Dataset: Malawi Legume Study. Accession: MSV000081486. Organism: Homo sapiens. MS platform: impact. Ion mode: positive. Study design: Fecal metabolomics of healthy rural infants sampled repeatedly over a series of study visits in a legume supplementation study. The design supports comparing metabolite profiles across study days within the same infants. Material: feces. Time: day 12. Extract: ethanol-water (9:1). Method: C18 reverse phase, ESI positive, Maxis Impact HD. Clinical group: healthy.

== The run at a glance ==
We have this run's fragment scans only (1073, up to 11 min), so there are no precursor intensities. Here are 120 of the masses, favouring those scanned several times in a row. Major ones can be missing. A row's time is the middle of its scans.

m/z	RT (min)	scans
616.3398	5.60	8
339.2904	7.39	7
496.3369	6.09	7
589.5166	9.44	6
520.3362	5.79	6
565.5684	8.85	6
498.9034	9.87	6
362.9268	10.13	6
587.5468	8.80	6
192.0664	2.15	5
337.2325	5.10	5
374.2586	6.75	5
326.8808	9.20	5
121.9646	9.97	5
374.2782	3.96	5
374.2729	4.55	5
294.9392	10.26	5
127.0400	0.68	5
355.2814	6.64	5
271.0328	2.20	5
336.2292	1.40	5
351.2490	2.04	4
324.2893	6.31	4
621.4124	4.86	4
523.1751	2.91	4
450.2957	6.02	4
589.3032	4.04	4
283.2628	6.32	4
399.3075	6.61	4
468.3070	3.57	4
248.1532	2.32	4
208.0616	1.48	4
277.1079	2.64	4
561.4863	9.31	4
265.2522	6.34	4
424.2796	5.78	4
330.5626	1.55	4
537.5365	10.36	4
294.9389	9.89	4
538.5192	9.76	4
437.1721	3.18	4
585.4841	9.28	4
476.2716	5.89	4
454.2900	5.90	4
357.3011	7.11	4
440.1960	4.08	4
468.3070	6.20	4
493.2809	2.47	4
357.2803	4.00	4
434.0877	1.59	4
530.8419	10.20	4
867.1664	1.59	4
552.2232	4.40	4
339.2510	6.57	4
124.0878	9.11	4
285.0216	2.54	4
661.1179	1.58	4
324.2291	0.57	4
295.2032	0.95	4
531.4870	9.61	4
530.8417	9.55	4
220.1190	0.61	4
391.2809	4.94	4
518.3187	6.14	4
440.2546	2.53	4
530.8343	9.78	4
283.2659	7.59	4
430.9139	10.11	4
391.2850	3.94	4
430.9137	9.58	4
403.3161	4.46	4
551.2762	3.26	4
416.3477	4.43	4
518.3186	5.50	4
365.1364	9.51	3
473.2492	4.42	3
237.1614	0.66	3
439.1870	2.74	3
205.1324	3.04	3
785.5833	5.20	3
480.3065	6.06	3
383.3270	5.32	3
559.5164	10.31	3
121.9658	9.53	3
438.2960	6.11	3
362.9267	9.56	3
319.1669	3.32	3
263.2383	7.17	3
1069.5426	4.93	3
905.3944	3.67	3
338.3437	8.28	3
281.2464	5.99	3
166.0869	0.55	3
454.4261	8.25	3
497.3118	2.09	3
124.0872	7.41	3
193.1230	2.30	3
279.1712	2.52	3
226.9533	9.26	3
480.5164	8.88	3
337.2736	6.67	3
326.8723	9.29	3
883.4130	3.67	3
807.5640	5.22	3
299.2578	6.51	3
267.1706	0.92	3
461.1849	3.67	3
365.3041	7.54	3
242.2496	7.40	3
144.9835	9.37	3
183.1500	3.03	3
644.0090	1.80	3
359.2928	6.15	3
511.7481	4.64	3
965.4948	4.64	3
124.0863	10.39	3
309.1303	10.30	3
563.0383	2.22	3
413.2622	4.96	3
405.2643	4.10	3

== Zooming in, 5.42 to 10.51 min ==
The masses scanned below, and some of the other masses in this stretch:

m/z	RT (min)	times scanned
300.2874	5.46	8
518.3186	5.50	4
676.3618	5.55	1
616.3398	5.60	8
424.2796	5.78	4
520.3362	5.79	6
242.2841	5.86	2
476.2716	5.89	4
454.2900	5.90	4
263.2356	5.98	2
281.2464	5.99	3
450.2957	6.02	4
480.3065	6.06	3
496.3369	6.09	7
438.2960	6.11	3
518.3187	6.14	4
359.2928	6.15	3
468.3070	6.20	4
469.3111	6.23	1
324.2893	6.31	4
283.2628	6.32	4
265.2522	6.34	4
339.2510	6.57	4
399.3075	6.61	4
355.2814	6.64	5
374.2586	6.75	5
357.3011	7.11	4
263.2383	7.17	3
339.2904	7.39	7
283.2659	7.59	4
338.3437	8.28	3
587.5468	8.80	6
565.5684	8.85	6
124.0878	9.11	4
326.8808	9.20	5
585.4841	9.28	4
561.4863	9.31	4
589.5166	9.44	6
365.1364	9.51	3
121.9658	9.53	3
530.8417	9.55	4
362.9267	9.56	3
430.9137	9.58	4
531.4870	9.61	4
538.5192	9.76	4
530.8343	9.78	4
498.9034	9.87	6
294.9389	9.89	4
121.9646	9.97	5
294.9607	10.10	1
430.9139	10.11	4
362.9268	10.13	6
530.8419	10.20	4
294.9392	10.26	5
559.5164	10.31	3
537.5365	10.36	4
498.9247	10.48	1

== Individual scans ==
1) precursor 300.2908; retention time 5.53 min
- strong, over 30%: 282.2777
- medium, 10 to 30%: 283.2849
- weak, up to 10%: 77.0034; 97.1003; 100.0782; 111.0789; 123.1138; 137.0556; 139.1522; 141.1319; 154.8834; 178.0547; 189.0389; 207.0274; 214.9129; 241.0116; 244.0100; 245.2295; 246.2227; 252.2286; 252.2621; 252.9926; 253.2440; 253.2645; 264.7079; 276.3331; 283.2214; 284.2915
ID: Likely formula C18H37NO2 ([M+H]+, ion C18H38NO2+). Confidence 0.99.
Annotated peaks:
  282.2777 = C18H36NO+ (loss of H2O)

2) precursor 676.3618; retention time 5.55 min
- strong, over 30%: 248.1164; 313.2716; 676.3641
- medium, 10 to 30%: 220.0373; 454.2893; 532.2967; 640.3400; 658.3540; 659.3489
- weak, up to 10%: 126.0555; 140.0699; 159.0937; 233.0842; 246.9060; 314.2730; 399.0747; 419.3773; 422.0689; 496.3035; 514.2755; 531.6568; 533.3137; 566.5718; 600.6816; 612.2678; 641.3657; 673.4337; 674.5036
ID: Precursor loses H2O to 658.3540, 2 H2O to 640.3400. No confident formula. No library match.

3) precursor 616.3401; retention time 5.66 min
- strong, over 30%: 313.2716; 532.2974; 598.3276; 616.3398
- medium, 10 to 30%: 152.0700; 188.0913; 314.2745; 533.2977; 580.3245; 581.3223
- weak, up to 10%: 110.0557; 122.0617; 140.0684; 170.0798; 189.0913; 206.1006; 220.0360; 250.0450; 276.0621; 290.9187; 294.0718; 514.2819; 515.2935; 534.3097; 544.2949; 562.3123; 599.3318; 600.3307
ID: Formula C34H42FN7O3 ([M+H]+), rings plus double bonds: 17. No structure assigned.
Annotated peaks:
  122.0617 = C4H9FNO2+
  514.2819 = C30H36N5O3+ (loss of C4H7FN2)
  532.2974 = C32H39FN3O3+ (loss of C2H4N4)
  562.3123 = C34H37FN7+ (loss of 3 H2O)
  580.3245 = C34H39FN7O+ (loss of 2 H2O)
  581.3223 = C34H41N6O3+ (loss of H2FN)
  598.3276 = C34H41FN7O2+ (loss of H2O)
  616.3398 = C34H43FN7O3+ (precursor)

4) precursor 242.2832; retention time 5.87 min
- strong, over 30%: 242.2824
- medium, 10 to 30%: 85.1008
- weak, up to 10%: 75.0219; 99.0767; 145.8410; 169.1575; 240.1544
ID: The ion is C16H36N+. Confidence 0.96. Likely class: Organonitrogen compounds.
Annotated peaks:
  85.1008 = C6H13+ (loss of C10H23N)
  242.2824 = C16H36N+ (precursor)

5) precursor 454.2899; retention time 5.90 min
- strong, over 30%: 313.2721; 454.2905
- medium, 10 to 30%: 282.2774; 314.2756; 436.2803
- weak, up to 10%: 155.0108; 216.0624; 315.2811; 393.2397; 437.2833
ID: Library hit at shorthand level: LPE 16:0 | C21H44NO7P | [M+H]+. (lysophosphatidylethanolamine).
Annotated peaks:
  216.0624 = C5H15NO6P+
  282.2774 = C18H36NO+ (loss of C3H9O6P)
  313.2721 = C19H37O3+ (loss of C2H8NO4P)
  393.2397 = C19H38O6P+ (loss of C2H7NO)
  436.2803 = C21H43NO6P+ (loss of H2O)
  454.2905 = C21H45NO7P+ (precursor)

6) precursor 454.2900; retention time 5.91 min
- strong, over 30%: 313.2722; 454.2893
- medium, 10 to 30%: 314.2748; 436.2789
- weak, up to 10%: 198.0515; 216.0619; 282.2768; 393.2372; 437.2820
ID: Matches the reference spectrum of LPE 16:0: C21H44NO7P, ion [M+H]+. Class: lysophosphatidylethanolamine.
Annotated peaks:
  198.0515 = C5H13NO5P+
  216.0619 = C5H15NO6P+
  313.2722 = C19H37O3+ (loss of C2H8NO4P)
  393.2372 = C19H38O6P+ (loss of C2H7NO)
  436.2789 = C21H43NO6P+ (loss of H2O)
  454.2893 = C21H45NO7P+ (precursor)

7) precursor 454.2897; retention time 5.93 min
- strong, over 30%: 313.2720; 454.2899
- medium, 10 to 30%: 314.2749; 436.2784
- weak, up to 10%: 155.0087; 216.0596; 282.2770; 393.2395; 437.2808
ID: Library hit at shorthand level: LPE 16:0 | C21H44NO7P | [M+H]+.
Annotated peaks:
  282.2770 = C18H36NO+ (loss of C3H9O6P)
  313.2720 = C19H37O3+ (loss of C2H8NO4P)
  393.2395 = C19H38O6P+ (loss of C2H7NO)
  454.2899 = C21H45NO7P+ (precursor)

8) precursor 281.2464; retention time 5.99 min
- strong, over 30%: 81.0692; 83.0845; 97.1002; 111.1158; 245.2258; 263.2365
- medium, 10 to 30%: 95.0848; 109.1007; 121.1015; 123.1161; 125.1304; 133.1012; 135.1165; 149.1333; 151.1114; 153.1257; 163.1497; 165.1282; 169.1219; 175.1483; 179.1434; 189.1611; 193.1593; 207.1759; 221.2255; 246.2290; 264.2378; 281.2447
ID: Likely formula C18H32O2 ([M+H]+, ion C18H33O2+). Confidence 0.84.
Annotated peaks:
  81.0692 = C6H9+
  83.0845 = C6H11+ (loss of C12H22O2)
  95.0848 = C7H11+ (loss of C11H22O2)
  97.1002 = C7H13+ (loss of C11H20O2)
  109.1007 = C8H13+ (loss of C10H20O2)
  111.1158 = C8H15+ (loss of C10H18O2)
  121.1015 = C9H13+ (loss of C9H20O2)
  123.1161 = C9H15+ (loss of C9H18O2)
  133.1012 = C10H13+
  135.1165 = C10H15+ (loss of C8H18O2)
  149.1333 = C11H17+ (loss of C7H16O2)
  151.1114 = C10H15O+ (loss of C8H18O)
  165.1282 = C11H17O+ (loss of C7H16O)
  169.1219 = C10H17O2+ (loss of C8H16)
  179.1434 = C12H19O+ (loss of C6H14O)
  193.1593 = C13H21O+ (loss of C5H12O)
  207.1759 = C14H23O+ (loss of C4H10O)
  221.2255 = C16H29+ (loss of C2H4O2)
  245.2258 = C18H29+ (loss of 2 H2O)
  263.2365 = C18H31O+ (loss of H2O)
  281.2447 = C18H33O2+ (precursor)

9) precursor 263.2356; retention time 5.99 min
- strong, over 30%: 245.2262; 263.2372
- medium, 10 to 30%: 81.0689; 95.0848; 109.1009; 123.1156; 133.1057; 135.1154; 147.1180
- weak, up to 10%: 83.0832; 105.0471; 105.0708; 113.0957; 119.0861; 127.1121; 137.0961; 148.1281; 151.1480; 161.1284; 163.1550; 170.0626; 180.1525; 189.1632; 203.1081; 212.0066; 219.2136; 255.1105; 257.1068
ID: Comes out with scan 8, and together they fit one molecule, C18H32O2, as [M+H]+ there and [M+H-H2O]+ here. That would make the ion C18H31O+.
Annotated peaks:
  81.0689 = C6H9+ (loss of C12H22O)
  95.0848 = C7H11+ (loss of C11H20O)
  105.0708 = C8H9+ (loss of C10H22O)
  109.1009 = C8H13+ (loss of C10H18O)
  113.0957 = C7H13O+ (loss of C11H18)
  119.0861 = C9H11+ (loss of C9H20O)
  127.1121 = C8H15O+ (loss of C10H16)
  137.0961 = C9H13O+ (loss of C9H18)
  147.1180 = C11H15+ (loss of C7H16O)
  151.1480 = C11H19+ (loss of C7H12O)
  189.1632 = C14H21+ (loss of C4H10O)
  245.2262 = C18H29+ (loss of H2O)
  263.2372 = C18H31O+ (precursor)

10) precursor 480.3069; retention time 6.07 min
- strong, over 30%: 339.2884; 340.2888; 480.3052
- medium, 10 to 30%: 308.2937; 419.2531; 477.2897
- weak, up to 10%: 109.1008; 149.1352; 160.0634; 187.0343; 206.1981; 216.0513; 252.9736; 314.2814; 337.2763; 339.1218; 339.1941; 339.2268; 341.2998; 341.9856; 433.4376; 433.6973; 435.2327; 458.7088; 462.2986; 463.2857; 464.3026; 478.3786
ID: LPE 18:1, C23H46NO7P, [M+H]+; lysophosphatidylethanolamine by its class-specific fragments.
Annotated peaks:
  109.1008 = C8H13+
  308.2937 = C20H38NO+ (loss of C3H9O6P)
  337.2763 = C21H37O3+
  339.2884 = C21H39O3+ (loss of C2H8NO4P)
  419.2531 = C21H40O6P+ (loss of C2H7NO)
  462.2986 = C23H45NO6P+ (loss of H2O)
  463.2857 = C23H44O7P+ (loss of NH3)
  480.3052 = C23H47NO7P+ (precursor)

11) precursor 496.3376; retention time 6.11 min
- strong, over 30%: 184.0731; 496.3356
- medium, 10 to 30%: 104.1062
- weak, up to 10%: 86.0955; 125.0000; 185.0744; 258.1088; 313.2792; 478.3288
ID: [M+H]+ of LPC 16:0, C24H50NO7P (rule-based lipid annotation).
Annotated peaks:
  86.0955 = C5H12N+
  104.1062 = C5H14NO+
  125.0000 = C2H6O4P+
  184.0731 = C5H15NO4P+
  478.3288 = C24H49NO6P+ (loss of H2O)
  496.3356 = C24H51NO7P+ (precursor)

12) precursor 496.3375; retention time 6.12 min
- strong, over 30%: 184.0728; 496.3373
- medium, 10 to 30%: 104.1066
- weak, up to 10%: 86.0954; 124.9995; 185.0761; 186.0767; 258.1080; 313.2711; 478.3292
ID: Fragments are those of a lysophosphatidylcholine. Mass fits LPC 16:0, C24H50NO7P, as [M+H]+.
Annotated peaks:
  104.1066 = C5H14NO+
  124.9995 = C2H6O4P+
  184.0728 = C5H15NO4P+
  496.3373 = C24H51NO7P+ (precursor)

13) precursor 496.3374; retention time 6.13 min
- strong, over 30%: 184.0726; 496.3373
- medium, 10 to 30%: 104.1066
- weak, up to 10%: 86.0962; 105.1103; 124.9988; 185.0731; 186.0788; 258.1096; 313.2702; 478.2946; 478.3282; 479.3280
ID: Fragments are those of a lysophosphatidylcholine. Mass fits LPC 16:0, C24H50NO7P, as [M+H]+.
Annotated peaks:
  86.0962 = C5H12N+
  104.1066 = C5H14NO+
  124.9988 = C2H6O4P+
  184.0726 = C5H15NO4P+
  478.3282 = C24H49NO6P+ (loss of H2O)
  496.3373 = C24H51NO7P+ (precursor)

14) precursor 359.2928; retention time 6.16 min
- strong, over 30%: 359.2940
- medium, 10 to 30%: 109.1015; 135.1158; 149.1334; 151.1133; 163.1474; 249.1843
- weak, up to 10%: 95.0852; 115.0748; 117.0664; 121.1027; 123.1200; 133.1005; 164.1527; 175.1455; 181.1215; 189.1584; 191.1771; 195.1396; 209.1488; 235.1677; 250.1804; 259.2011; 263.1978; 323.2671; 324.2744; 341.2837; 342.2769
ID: The ion is C24H39O2+. Confidence 1.00. Likely class: Steroids and steroid derivatives.
Annotated peaks:
  95.0852 = C7H11+
  109.1015 = C8H13+
  115.0748 = C6H11O2+
  133.1005 = C10H13+
  135.1158 = C10H15+
  149.1334 = C11H17+
  163.1474 = C12H19+ (loss of C12H20O2)
  181.1215 = C11H17O2+ (loss of C13H22)
  195.1396 = C12H19O2+ (loss of C12H20)
  235.1677 = C15H23O2+ (loss of C9H16)
  249.1843 = C16H25O2+ (loss of C8H14)
  341.2837 = C24H37O+ (loss of H2O)
  359.2940 = C24H39O2+ (precursor)

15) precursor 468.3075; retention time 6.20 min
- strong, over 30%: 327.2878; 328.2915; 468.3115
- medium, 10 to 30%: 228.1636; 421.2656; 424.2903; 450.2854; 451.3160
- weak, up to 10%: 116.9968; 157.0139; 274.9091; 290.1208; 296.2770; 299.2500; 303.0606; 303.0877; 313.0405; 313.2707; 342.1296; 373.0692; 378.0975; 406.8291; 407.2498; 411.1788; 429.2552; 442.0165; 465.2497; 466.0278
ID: lysophosphatidylethanolamine; LPE 17:0; C22H46NO7P; [M+H]+.
Annotated peaks:
  327.2878 = C20H39O3+ (loss of C2H8NO4P)
  468.3115 = C22H47NO7P+ (precursor)

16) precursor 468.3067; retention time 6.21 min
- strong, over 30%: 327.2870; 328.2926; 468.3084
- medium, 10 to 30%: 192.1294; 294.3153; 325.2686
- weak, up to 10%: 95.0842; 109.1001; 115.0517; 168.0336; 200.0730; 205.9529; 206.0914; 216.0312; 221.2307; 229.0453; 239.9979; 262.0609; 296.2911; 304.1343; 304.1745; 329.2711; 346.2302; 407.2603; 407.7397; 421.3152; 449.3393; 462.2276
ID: [M+H]+ of LPE 17:0, C22H46NO7P (rule-based lipid annotation).
Annotated peaks:
  109.1001 = C8H13+
  294.3153 = C20H40N+ (loss of C2H7O7P)
  327.2870 = C20H39O3+ (loss of C2H8NO4P)
  329.2711 = C19H37O4+ (loss of C3H10NO3P)
  468.3084 = C22H47NO7P+ (precursor)

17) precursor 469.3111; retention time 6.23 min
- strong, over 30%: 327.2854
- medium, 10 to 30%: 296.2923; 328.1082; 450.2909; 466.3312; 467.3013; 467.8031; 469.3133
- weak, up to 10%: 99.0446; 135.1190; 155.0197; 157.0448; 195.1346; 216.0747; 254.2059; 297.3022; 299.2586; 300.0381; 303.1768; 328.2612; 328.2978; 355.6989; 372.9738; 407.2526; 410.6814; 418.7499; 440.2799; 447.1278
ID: Best ion formula, uncertain: C22H47NO7P+. What was isolated is the M+1 isotope of that ion.

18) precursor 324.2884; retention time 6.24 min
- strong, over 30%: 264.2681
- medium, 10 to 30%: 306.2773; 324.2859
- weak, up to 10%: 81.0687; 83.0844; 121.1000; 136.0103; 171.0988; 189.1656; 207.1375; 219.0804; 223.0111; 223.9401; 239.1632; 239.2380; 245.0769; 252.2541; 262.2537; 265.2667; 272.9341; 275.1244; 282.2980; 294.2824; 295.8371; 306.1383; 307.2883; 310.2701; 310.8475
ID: The ion is C20H38NO2+. Confidence 0.98.
Annotated peaks:
  81.0687 = C6H9+
  121.1000 = C9H13+
  239.2380 = C16H31O+ (loss of C4H7NO)
  264.2681 = C18H34N+ (loss of C2H4O2)
  306.2773 = C20H36NO+ (loss of H2O)

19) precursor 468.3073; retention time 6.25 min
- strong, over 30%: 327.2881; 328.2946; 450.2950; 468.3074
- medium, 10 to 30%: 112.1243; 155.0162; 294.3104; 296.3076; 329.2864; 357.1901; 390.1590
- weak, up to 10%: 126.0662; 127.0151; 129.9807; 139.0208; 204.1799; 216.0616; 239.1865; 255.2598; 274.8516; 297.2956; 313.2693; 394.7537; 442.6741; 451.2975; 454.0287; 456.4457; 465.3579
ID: [M+H]+ of LPE 17:0, C22H46NO7P (rule-based lipid annotation).
Annotated peaks:
  127.0151 = C2H8O4P+
  216.0616 = C5H15NO6P+
  327.2881 = C20H39O3+ (loss of C2H8NO4P)
  450.2950 = C22H45NO6P+ (loss of H2O)
  468.3074 = C22H47NO7P+ (precursor)

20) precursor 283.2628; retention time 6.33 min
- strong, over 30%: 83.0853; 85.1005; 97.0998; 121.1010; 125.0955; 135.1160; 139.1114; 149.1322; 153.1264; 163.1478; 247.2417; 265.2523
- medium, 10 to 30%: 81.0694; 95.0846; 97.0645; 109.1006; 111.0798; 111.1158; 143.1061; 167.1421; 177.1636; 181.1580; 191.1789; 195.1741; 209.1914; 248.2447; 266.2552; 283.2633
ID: The ion is C18H35O2+. Confidence 1.00.
Annotated peaks:
  81.0694 = C6H9+
  83.0853 = C6H11+
  85.1005 = C6H13+ (loss of C12H22O2)
  95.0846 = C7H11+ (loss of C11H24O2)
  97.0645 = C6H9O+ (loss of C12H26O)
  109.1006 = C8H13+ (loss of C10H22O2)
  111.0798 = C7H11O+ (loss of C11H24O)
  111.1158 = C8H15+ (loss of C10H20O2)
  121.1010 = C9H13+
  125.0955 = C8H13O+ (loss of C10H22O)
  135.1160 = C10H15+
  139.1114 = C9H15O+ (loss of C9H20O)
  143.1061 = C8H15O2+ (loss of C10H20)
  149.1322 = C11H17+
  153.1264 = C10H17O+ (loss of C8H18O)
  167.1421 = C11H19O+ (loss of C7H16O)
  181.1580 = C12H21O+ (loss of C6H14O)
  195.1741 = C13H23O+ (loss of C5H12O)
  209.1914 = C14H25O+ (loss of C4H10O)
  247.2417 = C18H31+ (loss of 2 H2O)
  265.2523 = C18H33O+ (loss of H2O)
  283.2633 = C18H35O2+ (precursor)

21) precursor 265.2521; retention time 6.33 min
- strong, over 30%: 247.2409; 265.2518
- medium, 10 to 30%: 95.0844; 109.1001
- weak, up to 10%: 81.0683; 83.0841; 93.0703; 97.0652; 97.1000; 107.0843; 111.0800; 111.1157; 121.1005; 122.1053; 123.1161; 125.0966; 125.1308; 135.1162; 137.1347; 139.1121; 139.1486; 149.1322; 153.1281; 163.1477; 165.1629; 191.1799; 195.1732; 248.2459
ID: The ion is C18H33O+. Confidence 1.00. Likely class: Fatty Acyls.
Annotated peaks:
  93.0703 = C7H9+ (loss of C11H24O)
  95.0844 = C7H11+ (loss of C11H22O)
  97.0652 = C6H9O+ (loss of C12H24)
  97.1000 = C7H13+ (loss of C11H20O)
  107.0843 = C8H11+ (loss of C10H22O)
  109.1001 = C8H13+ (loss of C10H20O)
  111.0800 = C7H11O+ (loss of C11H22)
  111.1157 = C8H15+ (loss of C10H18O)
  121.1005 = C9H13+ (loss of C9H20O)
  123.1161 = C9H15+ (loss of C9H18O)
  125.0966 = C8H13O+ (loss of C10H20)
  135.1162 = C10H15+ (loss of C8H18O)
  139.1121 = C9H15O+ (loss of C9H18)
  139.1486 = C10H19+ (loss of C8H14O)
  149.1322 = C11H17+ (loss of C7H16O)
  153.1281 = C10H17O+ (loss of C8H16)
  163.1477 = C12H19+ (loss of C6H14O)
  165.1629 = C12H21+ (loss of C6H12O)
  191.1799 = C14H23+ (loss of C4H10O)
  195.1732 = C13H23O+ (loss of C5H10)
  247.2409 = C18H31+ (loss of H2O)
  265.2518 = C18H33O+ (precursor)

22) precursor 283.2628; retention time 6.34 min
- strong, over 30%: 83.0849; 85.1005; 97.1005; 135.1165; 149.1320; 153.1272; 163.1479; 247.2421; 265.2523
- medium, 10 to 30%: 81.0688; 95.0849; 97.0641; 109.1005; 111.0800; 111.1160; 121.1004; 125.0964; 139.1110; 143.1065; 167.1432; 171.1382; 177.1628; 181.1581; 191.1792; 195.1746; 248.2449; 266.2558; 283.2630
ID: The ion is C18H35O2+. Confidence 1.00.
Annotated peaks:
  81.0688 = C6H9+
  83.0849 = C6H11+
  85.1005 = C6H13+ (loss of C12H22O2)
  95.0849 = C7H11+ (loss of C11H24O2)
  97.0641 = C6H9O+ (loss of C12H26O)
  97.1005 = C7H13+ (loss of C11H22O2)
  109.1005 = C8H13+ (loss of C10H22O2)
  111.0800 = C7H11O+ (loss of C11H24O)
  111.1160 = C8H15+ (loss of C10H20O2)
  121.1004 = C9H13+
  125.0964 = C8H13O+ (loss of C10H22O)
  135.1165 = C10H15+
  139.1110 = C9H15O+ (loss of C9H20O)
  143.1065 = C8H15O2+ (loss of C10H20)
  149.1320 = C11H17+
  153.1272 = C10H17O+ (loss of C8H18O)
  167.1432 = C11H19O+ (loss of C7H16O)
  171.1382 = C10H19O2+ (loss of C8H16)
  181.1581 = C12H21O+ (loss of C6H14O)
  195.1746 = C13H23O+ (loss of C5H12O)
  247.2421 = C18H31+ (loss of 2 H2O)
  265.2523 = C18H33O+ (loss of H2O)
  283.2630 = C18H35O2+ (precursor)

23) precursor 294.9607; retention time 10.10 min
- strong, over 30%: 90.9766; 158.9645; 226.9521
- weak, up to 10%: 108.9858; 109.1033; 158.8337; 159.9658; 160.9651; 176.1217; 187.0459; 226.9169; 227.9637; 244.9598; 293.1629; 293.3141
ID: Likely inorganic or metal-containing ion. Confidence 0.80.

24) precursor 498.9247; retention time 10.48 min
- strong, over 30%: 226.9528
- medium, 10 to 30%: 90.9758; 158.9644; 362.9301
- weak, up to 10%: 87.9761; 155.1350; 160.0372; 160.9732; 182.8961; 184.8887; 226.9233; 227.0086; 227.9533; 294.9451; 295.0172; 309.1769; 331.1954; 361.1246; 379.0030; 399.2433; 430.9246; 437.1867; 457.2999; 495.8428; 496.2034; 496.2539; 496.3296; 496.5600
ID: Likely inorganic or metal-containing ion. Confidence 0.80.

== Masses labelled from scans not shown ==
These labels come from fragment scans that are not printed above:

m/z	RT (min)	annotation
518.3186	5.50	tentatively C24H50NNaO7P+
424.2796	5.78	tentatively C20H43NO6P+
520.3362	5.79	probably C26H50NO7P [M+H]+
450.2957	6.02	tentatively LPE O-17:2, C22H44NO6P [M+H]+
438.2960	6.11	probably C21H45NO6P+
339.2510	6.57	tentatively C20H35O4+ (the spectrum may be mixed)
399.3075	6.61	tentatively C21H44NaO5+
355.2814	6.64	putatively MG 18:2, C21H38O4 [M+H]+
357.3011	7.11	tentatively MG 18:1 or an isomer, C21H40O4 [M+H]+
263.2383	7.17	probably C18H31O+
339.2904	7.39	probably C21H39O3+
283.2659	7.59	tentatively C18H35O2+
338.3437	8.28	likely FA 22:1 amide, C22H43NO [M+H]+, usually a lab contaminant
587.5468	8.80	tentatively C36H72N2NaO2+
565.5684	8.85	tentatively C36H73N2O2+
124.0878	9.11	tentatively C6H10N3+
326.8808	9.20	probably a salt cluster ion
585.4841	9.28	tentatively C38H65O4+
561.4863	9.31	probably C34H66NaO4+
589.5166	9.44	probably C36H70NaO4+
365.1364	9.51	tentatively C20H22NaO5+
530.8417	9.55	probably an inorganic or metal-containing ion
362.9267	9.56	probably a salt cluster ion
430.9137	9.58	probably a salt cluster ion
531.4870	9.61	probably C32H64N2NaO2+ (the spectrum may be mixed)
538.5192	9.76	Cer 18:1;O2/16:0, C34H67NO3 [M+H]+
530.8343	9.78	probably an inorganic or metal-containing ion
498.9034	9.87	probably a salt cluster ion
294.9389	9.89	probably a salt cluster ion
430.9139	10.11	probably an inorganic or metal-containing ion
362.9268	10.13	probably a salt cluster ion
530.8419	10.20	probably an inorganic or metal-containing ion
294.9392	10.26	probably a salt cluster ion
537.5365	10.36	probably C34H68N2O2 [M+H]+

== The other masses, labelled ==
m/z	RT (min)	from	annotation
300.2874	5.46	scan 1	probably C18H37NO2 [M+H]+
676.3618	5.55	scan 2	unknown
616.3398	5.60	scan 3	probably C34H42FN7O3 [M+H]+
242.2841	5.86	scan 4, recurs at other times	C16H36N+ (perhaps background, or a peak's tail)
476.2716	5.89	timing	probably [M+Na]+ of the molecule that gives 454.2900 (putatively LPE 16:0)
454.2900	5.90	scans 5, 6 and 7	putatively LPE 16:0, C21H44NO7P [M+H]+
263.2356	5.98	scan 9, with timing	probably [M+H-H2O]+ of the molecule that gives 281.2464 (C18H32O2)
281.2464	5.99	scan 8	probably C18H32O2 [M+H]+
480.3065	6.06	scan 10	LPE 18:1, C23H46NO7P [M+H]+
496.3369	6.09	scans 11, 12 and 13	LPC 16:0, C24H50NO7P [M+H]+
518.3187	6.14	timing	probably [M+Na]+ of the molecule that gives 496.3369 (LPC 16:0)
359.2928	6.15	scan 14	C24H39O2+
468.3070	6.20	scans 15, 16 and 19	LPE 17:0, C22H46NO7P [M+H]+
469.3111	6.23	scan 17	perhaps an isotope peak of C22H47NO7P+
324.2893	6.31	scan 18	C20H38NO2+
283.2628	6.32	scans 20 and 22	C18H35O2+
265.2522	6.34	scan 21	C18H33O+
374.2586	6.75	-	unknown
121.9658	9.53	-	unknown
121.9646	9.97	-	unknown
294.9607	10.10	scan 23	probably an inorganic or metal-containing ion
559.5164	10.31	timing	probably [M+Na]+ of the molecule that gives 537.5365 (C34H68N2O2)
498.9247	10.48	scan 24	probably an inorganic or metal-containing ion

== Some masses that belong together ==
- At 5.90 min, 2 masses probably come from one molecule, putatively LPE 16:0 (C21H44NO7P): 454.2900 [M+H]+ and 476.2716 [M+Na]+.
- At 5.99 min, 2 masses probably come from one molecule, C18H32O2: 281.2464 [M+H]+ and 263.2356 [M+H-H2O]+.
- At 6.09 min, 2 masses probably come from one molecule, LPC 16:0 (C24H50NO7P): 496.3369 [M+H]+ and 518.3187 [M+Na]+.
- At 10.36 min, 2 masses probably come from one molecule, C34H68N2O2: 537.5365 [M+H]+ and 559.5164 [M+Na]+.